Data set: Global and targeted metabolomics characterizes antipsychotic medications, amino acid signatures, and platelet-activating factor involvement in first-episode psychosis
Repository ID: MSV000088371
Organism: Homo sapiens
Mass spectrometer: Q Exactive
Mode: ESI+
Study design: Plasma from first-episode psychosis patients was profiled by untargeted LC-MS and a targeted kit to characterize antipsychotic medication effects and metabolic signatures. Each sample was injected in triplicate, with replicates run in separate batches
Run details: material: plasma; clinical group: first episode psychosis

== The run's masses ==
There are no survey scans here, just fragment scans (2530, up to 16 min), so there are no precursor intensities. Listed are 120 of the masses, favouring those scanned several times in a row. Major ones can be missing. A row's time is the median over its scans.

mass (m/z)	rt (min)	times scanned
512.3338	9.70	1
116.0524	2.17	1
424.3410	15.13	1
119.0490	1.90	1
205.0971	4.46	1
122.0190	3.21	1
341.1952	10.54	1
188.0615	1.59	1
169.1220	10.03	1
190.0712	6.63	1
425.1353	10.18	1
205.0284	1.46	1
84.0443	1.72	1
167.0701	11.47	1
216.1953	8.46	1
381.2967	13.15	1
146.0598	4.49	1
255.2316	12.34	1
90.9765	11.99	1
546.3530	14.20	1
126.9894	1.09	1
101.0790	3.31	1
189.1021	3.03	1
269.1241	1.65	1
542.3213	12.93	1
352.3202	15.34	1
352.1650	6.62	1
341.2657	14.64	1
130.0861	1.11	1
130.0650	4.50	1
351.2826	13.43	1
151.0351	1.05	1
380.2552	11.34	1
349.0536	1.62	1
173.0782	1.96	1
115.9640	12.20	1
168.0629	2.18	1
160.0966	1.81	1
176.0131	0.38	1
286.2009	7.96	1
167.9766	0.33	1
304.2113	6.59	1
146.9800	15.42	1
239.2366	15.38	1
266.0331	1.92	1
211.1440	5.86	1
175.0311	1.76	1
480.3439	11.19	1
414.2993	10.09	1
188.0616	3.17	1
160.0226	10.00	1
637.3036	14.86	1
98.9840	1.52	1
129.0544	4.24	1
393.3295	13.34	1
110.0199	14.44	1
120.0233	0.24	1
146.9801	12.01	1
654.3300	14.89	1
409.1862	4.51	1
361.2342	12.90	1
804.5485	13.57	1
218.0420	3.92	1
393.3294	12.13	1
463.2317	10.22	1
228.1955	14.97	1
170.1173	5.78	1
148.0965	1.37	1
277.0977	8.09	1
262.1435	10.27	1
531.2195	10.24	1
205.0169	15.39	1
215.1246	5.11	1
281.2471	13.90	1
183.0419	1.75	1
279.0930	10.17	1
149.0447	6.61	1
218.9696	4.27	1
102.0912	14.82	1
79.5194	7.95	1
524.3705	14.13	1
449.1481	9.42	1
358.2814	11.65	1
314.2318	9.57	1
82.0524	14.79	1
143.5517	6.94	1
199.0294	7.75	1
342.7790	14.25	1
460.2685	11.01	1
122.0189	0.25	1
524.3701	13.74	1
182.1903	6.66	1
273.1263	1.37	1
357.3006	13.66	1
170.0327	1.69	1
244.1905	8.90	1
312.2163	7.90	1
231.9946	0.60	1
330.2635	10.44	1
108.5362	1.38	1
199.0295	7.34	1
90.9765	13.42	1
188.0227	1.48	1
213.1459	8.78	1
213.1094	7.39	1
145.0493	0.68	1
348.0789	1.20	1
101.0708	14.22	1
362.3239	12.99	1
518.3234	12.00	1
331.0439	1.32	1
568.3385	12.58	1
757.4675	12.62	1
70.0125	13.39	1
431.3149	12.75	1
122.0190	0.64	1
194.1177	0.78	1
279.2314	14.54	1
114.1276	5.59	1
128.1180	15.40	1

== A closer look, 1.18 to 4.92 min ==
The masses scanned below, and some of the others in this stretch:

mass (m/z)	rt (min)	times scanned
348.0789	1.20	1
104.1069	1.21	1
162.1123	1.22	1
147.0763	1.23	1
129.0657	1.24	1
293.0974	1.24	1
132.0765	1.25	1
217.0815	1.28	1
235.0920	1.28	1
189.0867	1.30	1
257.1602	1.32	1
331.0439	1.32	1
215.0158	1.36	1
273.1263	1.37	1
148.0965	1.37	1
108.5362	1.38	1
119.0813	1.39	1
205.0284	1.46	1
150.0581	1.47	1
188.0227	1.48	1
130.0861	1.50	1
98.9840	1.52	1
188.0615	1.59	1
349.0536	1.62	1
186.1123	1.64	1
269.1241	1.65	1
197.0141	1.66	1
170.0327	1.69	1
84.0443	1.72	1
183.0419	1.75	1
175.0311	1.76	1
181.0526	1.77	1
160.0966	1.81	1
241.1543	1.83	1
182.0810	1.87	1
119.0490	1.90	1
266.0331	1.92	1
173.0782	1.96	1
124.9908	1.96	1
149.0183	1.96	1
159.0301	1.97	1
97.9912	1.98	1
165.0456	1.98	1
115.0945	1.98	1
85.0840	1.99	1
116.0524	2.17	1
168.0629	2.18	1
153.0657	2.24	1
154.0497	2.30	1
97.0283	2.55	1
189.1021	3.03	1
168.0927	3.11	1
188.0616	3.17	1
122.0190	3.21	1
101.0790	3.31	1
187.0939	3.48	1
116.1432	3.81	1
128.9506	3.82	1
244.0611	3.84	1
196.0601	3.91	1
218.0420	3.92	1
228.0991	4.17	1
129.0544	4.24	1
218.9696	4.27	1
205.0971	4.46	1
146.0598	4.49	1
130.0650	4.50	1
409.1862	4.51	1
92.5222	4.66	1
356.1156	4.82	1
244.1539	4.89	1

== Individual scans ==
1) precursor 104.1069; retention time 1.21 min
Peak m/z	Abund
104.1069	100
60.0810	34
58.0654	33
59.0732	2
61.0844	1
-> Ion formula C5H14NO+; adduct and structure open. Class: Organonitrogen compounds. Possibly formed in the source.
Annotated peaks: 58.0654 C3H8N+ (loss of C2H6O); 60.0810 C3H10N+ (loss of C2H4O); 104.1069 C5H14NO+ precursor

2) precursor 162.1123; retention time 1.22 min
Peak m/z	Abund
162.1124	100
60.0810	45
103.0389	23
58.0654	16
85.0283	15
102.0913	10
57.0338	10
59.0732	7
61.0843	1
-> Ion formula C7H16NO3+; adduct and structure open. Class: Organonitrogen compounds.
Annotated peaks: 57.0338 C3H5O+; 58.0654 C3H8N+; 60.0810 C3H10N+; 85.0283 C4H5O2+; 102.0913 C5H12NO+ (loss of C2H4O2); 103.0389 C4H7O3+ (loss of C3H9N); 162.1124 C7H16NO3+ precursor

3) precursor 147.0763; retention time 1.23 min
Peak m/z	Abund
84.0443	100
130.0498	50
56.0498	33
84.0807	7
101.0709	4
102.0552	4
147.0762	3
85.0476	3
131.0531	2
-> C5H10N2O3, seen as [M+H]+; assigned to Glutamine, NC(=O)CCC(N)C(=O)O. Class: Carboxylic acids and derivatives.
Candidates for C5H10N2O3 [M+H]+, with the chance of each: 0.92 Glutamine, NC(=O)CCC(N)C(=O)O; 0.08 something else
Annotated peaks: 56.0498 C3H6N+ (loss of C2H5NO3); 84.0443 C4H6NO+ (loss of CH5NO2); 101.0709 C4H9N2O+ (loss of CH2O2); 130.0498 C5H8NO3+ (loss of NH3); 147.0762 C5H11N2O3+ precursor

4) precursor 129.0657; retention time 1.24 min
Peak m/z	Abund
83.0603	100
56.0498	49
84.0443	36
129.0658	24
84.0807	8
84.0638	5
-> Ion formula C5H9N2O2+; adduct and structure open. Class: Carboxylic acids and derivatives.
Annotated peaks: 56.0498 C3H6N+ (loss of C2H3NO2); 83.0603 C4H7N2+ (loss of CH2O2); 84.0443 C4H6NO+ (loss of CH3NO); 129.0658 C5H9N2O2+ precursor

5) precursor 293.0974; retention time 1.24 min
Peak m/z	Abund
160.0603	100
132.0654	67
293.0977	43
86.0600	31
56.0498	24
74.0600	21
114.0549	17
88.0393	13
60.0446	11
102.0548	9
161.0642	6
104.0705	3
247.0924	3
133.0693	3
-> [M+H]+ of EDTA (C10H16N2O8); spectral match. OC(=O)CN(CCN(CC(=O)O)CC(=O)O)CC(=O)O. Class: Carboxylic acids and derivatives.
Annotated peaks: 56.0498 C3H6N+; 60.0446 C2H6NO+; 74.0600 C3H8NO+; 86.0600 C4H8NO+; 88.0393 C3H6NO2+; 102.0548 C4H8NO2+; 104.0705 C4H10NO2+; 114.0549 C5H8NO2+; 132.0654 C5H10NO3+; 160.0603 C6H10NO4+ from *CCN(CC(=O)O)CC(=O)O; 247.0924 C9H15N2O6+ (loss of CH2O2); 293.0977 C10H17N2O8+ precursor

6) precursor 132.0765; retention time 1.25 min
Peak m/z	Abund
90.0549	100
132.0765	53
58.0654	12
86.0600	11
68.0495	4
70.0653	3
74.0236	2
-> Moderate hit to Creatine, CN(CC(=O)O)C(=N)N; C4H9N3O2 as [M+H]+. The formula is firmer than the structure. Compound class: Organic acids and derivatives > Carboxylic acids and derivatives.
Annotated peaks: 58.0654 C3H8N+ (loss of CH2N2O2); 90.0549 C3H8NO2+ (loss of CH2N2); 132.0765 C4H10N3O2+ precursor

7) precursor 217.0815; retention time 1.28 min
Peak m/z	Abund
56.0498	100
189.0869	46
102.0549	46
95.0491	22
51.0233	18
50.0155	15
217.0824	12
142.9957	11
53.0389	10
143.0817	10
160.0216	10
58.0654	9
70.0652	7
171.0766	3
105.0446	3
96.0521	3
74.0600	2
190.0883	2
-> C8H13N2O5+; most likely C8H12N2O5 as [M+H]+. No structure assigned. Class: Carboxylic acids and derivatives.
Candidates, with the chance of each: 0.15 2-[4-(carboxymethyl)-3-oxopiperazin-1-yl]acetic acid, O=C(O)CN1CCN(CC(=O)O)C(=O)C1 as [M+H]+; 0.05 Ethylenediaminetriacetic acid, O=C(O)CNCCN(CC(=O)O)CC(=O)O as [M+H-H2O]+; 0.80 something else
Annotated peaks: 50.0155 C4H2+•; 51.0233 C4H3+; 53.0389 C4H5+; 56.0498 C3H6N+; 58.0654 C3H8N+; 70.0652 C4H8N+; 95.0491 C6H7O+; 102.0549 C4H8NO2+; 143.0817 C6H11N2O2+ (loss of C2H2O3); 189.0869 C7H13N2O4+ (loss of CO); 217.0824 C8H13N2O5+ precursor

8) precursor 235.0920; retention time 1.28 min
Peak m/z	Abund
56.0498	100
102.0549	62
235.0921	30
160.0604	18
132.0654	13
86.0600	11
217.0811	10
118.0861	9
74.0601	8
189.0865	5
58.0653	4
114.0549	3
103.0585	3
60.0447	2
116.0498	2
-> [M+H]+ of C8H14N2O6; best candidate, uncertain: Ethylenediaminetriacetic acid, O=C(O)CNCCN(CC(=O)O)CC(=O)O. Class: Carboxylic acids and derivatives.
Candidates for C8H14N2O6 [M+H]+, with the chance of each: 0.69 Ethylenediaminetriacetic acid, O=C(O)CNCCN(CC(=O)O)CC(=O)O; 0.31 something else
Annotated peaks: 56.0498 C3H6N+; 58.0653 C3H8N+; 74.0601 C3H8NO+; 86.0600 C4H8NO+; 102.0549 C4H8NO2+; 118.0861 C5H12NO2+; 132.0654 C5H10NO3+; 160.0604 C6H10NO4+ (loss of C2H5NO2); 189.0865 C7H13N2O4+ (loss of CH2O2); 217.0811 C8H13N2O5+ (loss of H2O); 235.0921 C8H15N2O6+ precursor

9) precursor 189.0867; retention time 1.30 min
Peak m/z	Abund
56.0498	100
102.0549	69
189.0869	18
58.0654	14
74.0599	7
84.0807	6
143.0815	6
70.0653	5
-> Ion formula C7H13N2O4+; adduct and structure open. Class: Carboxylic acids and derivatives. Possibly formed in the source.
Annotated peaks: 56.0498 C3H6N+; 58.0654 C3H8N+; 70.0653 C4H8N+; 74.0599 C3H8NO+; 84.0807 C5H10N+; 102.0549 C4H8NO2+ (loss of C3H5NO2); 143.0815 C6H11N2O2+ (loss of CH2O2); 189.0869 C7H13N2O4+ precursor

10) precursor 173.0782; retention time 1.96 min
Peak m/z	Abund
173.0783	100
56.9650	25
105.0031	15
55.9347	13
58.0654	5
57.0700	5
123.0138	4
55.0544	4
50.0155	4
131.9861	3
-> Ion formula probably C6H14NaO4+. Another ion of the same compound would help confirm this.

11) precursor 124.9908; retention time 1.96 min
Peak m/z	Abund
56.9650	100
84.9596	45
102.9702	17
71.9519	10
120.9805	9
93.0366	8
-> Reads as inorganic or metal-containing ion.

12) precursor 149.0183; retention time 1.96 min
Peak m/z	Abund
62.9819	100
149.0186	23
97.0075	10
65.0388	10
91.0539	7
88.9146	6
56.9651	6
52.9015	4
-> Reads as inorganic or metal-containing ion. A better scan would help confirm this.

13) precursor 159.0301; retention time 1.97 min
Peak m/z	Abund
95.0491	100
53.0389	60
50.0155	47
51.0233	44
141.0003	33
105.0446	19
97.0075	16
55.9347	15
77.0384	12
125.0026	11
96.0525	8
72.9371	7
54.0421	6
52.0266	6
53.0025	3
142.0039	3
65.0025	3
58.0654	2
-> Ion formula C6H8NO2S+; adduct and structure open. Class: Benzene and substituted derivatives. The selected precursor is its M+1 isotope peak.

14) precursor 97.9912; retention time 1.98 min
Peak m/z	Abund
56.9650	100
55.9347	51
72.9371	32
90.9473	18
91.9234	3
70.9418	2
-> Reads as inorganic or metal-containing ion.

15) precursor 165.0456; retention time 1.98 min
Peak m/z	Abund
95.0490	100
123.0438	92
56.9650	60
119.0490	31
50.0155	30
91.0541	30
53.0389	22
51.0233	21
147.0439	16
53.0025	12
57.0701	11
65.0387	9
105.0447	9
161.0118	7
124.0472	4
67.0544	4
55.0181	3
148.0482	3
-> Fragments with one fitting formula: 91.0541 C7H7+, 65.0387 C5H5+, 53.0389 C4H5+, 51.0233 C4H3+.

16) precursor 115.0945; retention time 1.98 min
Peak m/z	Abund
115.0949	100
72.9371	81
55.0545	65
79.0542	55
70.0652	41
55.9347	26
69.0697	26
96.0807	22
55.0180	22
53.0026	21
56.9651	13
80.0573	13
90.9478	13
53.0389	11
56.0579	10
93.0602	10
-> Ion formula C6H12NO+; adduct and structure open. The selected precursor is its M+1 isotope peak.

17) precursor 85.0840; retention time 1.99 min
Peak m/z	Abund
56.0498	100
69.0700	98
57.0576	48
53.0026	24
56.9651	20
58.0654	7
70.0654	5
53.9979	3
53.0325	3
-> Ion formula probably C5H10N+. The selected precursor is its M+1 isotope peak.

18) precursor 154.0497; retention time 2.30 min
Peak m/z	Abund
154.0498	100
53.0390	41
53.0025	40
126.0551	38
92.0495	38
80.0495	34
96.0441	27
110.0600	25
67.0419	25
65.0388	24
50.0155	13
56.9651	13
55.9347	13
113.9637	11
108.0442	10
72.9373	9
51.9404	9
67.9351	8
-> C7H8NO3+; most likely C7H7NO3 as [M+H]+. No structure assigned. Class: Pyridines and derivatives.
Annotated peaks: 50.0155 C4H2+•; 53.0025 C3HO+; 53.0390 C4H5+; 65.0388 C5H5+ (loss of C2H3NO3); 80.0495 C5H6N+ (loss of C2H2O3); 92.0495 C6H6N+ (loss of CH2O3); 96.0441 C5H6NO+ (loss of C2H2O2); 108.0442 C6H6NO+ (loss of CH2O2); 110.0600 C6H8NO+ (loss of CO2); 126.0551 C6H8NO2+ (loss of CO); 154.0498 C7H8NO3+ precursor

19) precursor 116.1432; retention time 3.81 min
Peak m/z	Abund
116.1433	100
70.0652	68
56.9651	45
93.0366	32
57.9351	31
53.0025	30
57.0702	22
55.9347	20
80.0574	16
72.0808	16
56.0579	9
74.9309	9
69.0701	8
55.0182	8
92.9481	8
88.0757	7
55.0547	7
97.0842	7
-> Ion formula probably C7H18N+. This spectrum alone may not be enough to confirm it.

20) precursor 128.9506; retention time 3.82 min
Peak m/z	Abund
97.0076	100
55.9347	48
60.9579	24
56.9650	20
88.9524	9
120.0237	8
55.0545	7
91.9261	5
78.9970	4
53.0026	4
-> Reads as iron adduct ion (FeC2H3NO2+).

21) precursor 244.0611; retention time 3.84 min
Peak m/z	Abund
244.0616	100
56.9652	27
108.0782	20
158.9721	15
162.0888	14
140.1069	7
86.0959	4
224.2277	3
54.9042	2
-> C8H15NNaO4S+; most likely C8H15NO4S as [M+Na]+. No structure assigned. Another ion of the same compound would help confirm this.
Annotated peaks: 86.0959 C5H12N+; 108.0782 C5H11NNa+; 140.1069 C8H14NO+; 158.9721 C3H4NaO4S+ (loss of C5H11N); 162.0888 C8H13NNaO+ (loss of H2O3S); 244.0616 C8H15NNaO4S+ precursor

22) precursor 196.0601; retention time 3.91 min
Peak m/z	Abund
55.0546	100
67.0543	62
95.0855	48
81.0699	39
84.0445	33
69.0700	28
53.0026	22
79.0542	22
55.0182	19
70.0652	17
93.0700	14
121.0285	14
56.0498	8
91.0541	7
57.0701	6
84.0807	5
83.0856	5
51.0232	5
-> C9H10NO4+; most likely C9H9NO4 as [M+H]+. No structure assigned.
Annotated peaks: 51.0232 C4H3+; 53.0026 C3HO+; 55.0182 C3H3O+; 55.0546 C4H7+; 56.0498 C3H6N+; 67.0543 C5H7+; 79.0542 C6H7+; 81.0699 C6H9+; 84.0445 C4H6NO+; 91.0541 C7H7+; 93.0700 C7H9+; 121.0285 C7H5O2+ (loss of C2H5NO2)

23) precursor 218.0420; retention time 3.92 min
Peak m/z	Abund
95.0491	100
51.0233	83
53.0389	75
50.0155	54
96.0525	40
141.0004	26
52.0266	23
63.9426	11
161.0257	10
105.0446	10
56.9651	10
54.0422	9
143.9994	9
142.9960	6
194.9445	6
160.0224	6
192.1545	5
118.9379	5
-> Elutes with scan 22, and together they fit one molecule, C9H9NO4, as [M+H]+ there and [M+Na]+ here. The ion is then C9H9NNaO4+.
Annotated peaks: 50.0155 C4H2+•; 51.0233 C4H3+; 53.0389 C4H5+; 95.0491 C6H7O+

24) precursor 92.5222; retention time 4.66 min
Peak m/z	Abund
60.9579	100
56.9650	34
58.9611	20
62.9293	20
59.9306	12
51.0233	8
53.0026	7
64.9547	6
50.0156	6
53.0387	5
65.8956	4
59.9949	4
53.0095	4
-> Unknown.

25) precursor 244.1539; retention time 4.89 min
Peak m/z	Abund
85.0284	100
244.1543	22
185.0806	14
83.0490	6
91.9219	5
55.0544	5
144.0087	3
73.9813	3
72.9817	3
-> Ion formula C12H22NO4+; adduct and structure open. Class: Fatty Acyls.
Annotated peaks: 55.0544 C4H7+; 83.0490 C5H7O+; 85.0284 C4H5O2+; 185.0806 C9H13O4+ (loss of C3H9N); 244.1543 C12H22NO4+ precursor

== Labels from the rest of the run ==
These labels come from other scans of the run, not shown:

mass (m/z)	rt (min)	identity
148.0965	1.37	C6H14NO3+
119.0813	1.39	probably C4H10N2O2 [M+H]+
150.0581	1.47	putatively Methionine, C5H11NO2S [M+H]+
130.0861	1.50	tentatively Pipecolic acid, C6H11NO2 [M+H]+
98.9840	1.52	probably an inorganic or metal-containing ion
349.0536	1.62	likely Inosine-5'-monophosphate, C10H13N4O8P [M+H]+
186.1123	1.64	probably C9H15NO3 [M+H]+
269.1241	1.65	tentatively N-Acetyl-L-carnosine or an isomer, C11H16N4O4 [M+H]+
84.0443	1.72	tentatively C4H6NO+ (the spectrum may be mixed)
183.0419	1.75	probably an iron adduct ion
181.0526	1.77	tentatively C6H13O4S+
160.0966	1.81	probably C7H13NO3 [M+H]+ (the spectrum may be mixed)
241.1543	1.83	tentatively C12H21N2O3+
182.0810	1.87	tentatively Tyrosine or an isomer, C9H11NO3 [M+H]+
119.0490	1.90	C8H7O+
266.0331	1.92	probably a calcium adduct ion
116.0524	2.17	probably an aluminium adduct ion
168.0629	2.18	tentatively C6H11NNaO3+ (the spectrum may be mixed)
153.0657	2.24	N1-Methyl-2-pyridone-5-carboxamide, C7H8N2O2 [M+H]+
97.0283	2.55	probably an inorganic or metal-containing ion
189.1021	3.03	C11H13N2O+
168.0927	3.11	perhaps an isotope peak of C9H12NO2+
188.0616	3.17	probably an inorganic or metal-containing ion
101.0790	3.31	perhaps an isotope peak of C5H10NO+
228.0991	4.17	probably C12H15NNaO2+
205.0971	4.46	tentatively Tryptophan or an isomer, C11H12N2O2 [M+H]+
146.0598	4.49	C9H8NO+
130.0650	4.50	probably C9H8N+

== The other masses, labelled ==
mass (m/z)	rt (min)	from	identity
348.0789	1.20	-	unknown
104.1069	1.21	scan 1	C5H14NO+
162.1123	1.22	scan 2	C7H16NO3+
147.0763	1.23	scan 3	Glutamine, C5H10N2O3 [M+H]+
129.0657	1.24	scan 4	C5H9N2O2+
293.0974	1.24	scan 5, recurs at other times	putatively EDTA, C10H16N2O8 [M+H]+, usually a lab contaminant (perhaps background, or a peak's tail)
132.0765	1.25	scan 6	tentatively Creatine or an isomer, C4H9N3O2 [M+H]+
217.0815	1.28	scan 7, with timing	probably [M+H-H2O]+ of the molecule that gives 235.0920 (tentatively Ethylenediaminetriacetic acid)
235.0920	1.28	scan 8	tentatively Ethylenediaminetriacetic acid, C8H14N2O6 [M+H]+
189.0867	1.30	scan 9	C7H13N2O4+
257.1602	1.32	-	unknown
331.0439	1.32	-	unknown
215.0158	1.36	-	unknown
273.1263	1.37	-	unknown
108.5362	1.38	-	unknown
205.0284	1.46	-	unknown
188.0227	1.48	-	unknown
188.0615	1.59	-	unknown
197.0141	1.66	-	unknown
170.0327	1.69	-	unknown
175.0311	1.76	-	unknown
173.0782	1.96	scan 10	tentatively C6H14NaO4+
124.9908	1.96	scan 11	probably an inorganic or metal-containing ion
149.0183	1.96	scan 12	probably an inorganic or metal-containing ion
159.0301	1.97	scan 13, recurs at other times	perhaps an isotope peak of C6H8NO2S+ (perhaps background, or a peak's tail)
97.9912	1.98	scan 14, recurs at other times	probably an inorganic or metal-containing ion (perhaps background, or a peak's tail)
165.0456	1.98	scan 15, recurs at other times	unknown (perhaps background, or a peak's tail)
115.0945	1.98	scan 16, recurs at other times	perhaps an isotope peak of C6H12NO+ (perhaps background, or a peak's tail)
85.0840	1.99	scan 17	perhaps an isotope peak of C5H10N+
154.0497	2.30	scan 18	probably C7H7NO3 [M+H]+
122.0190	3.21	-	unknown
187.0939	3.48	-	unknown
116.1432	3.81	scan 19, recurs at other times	tentatively C7H18N+ (perhaps background, or a peak's tail)
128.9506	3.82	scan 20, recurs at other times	probably an iron adduct ion (perhaps background, or a peak's tail)
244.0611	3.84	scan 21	probably C8H15NO4S [M+Na]+
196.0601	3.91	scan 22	probably C9H9NO4 [M+H]+
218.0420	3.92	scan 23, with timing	probably [M+Na]+ of the molecule that gives 196.0601 (C9H9NO4)
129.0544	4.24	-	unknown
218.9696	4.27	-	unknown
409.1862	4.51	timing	probably [2M+H]+ of the molecule that gives 205.0971 (tentatively Tryptophan or an isomer)
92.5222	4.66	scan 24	unknown
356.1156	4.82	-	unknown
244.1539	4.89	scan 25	C12H22NO4+

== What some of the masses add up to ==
- At 1.28 min, 2 masses probably come from one molecule, tentatively Ethylenediaminetriacetic acid (C8H14N2O6): 235.0920 [M+H]+ and 217.0815 [M+H-H2O]+.
- At 3.91 min, 2 masses probably come from one molecule, C9H9NO4: 196.0601 [M+H]+ and 218.0420 [M+Na]+.
- At 4.46 min, 2 masses probably come from one molecule, tentatively Tryptophan or an isomer (C11H12N2O2): 205.0971 [M+H]+ and 409.1862 [2M+H]+.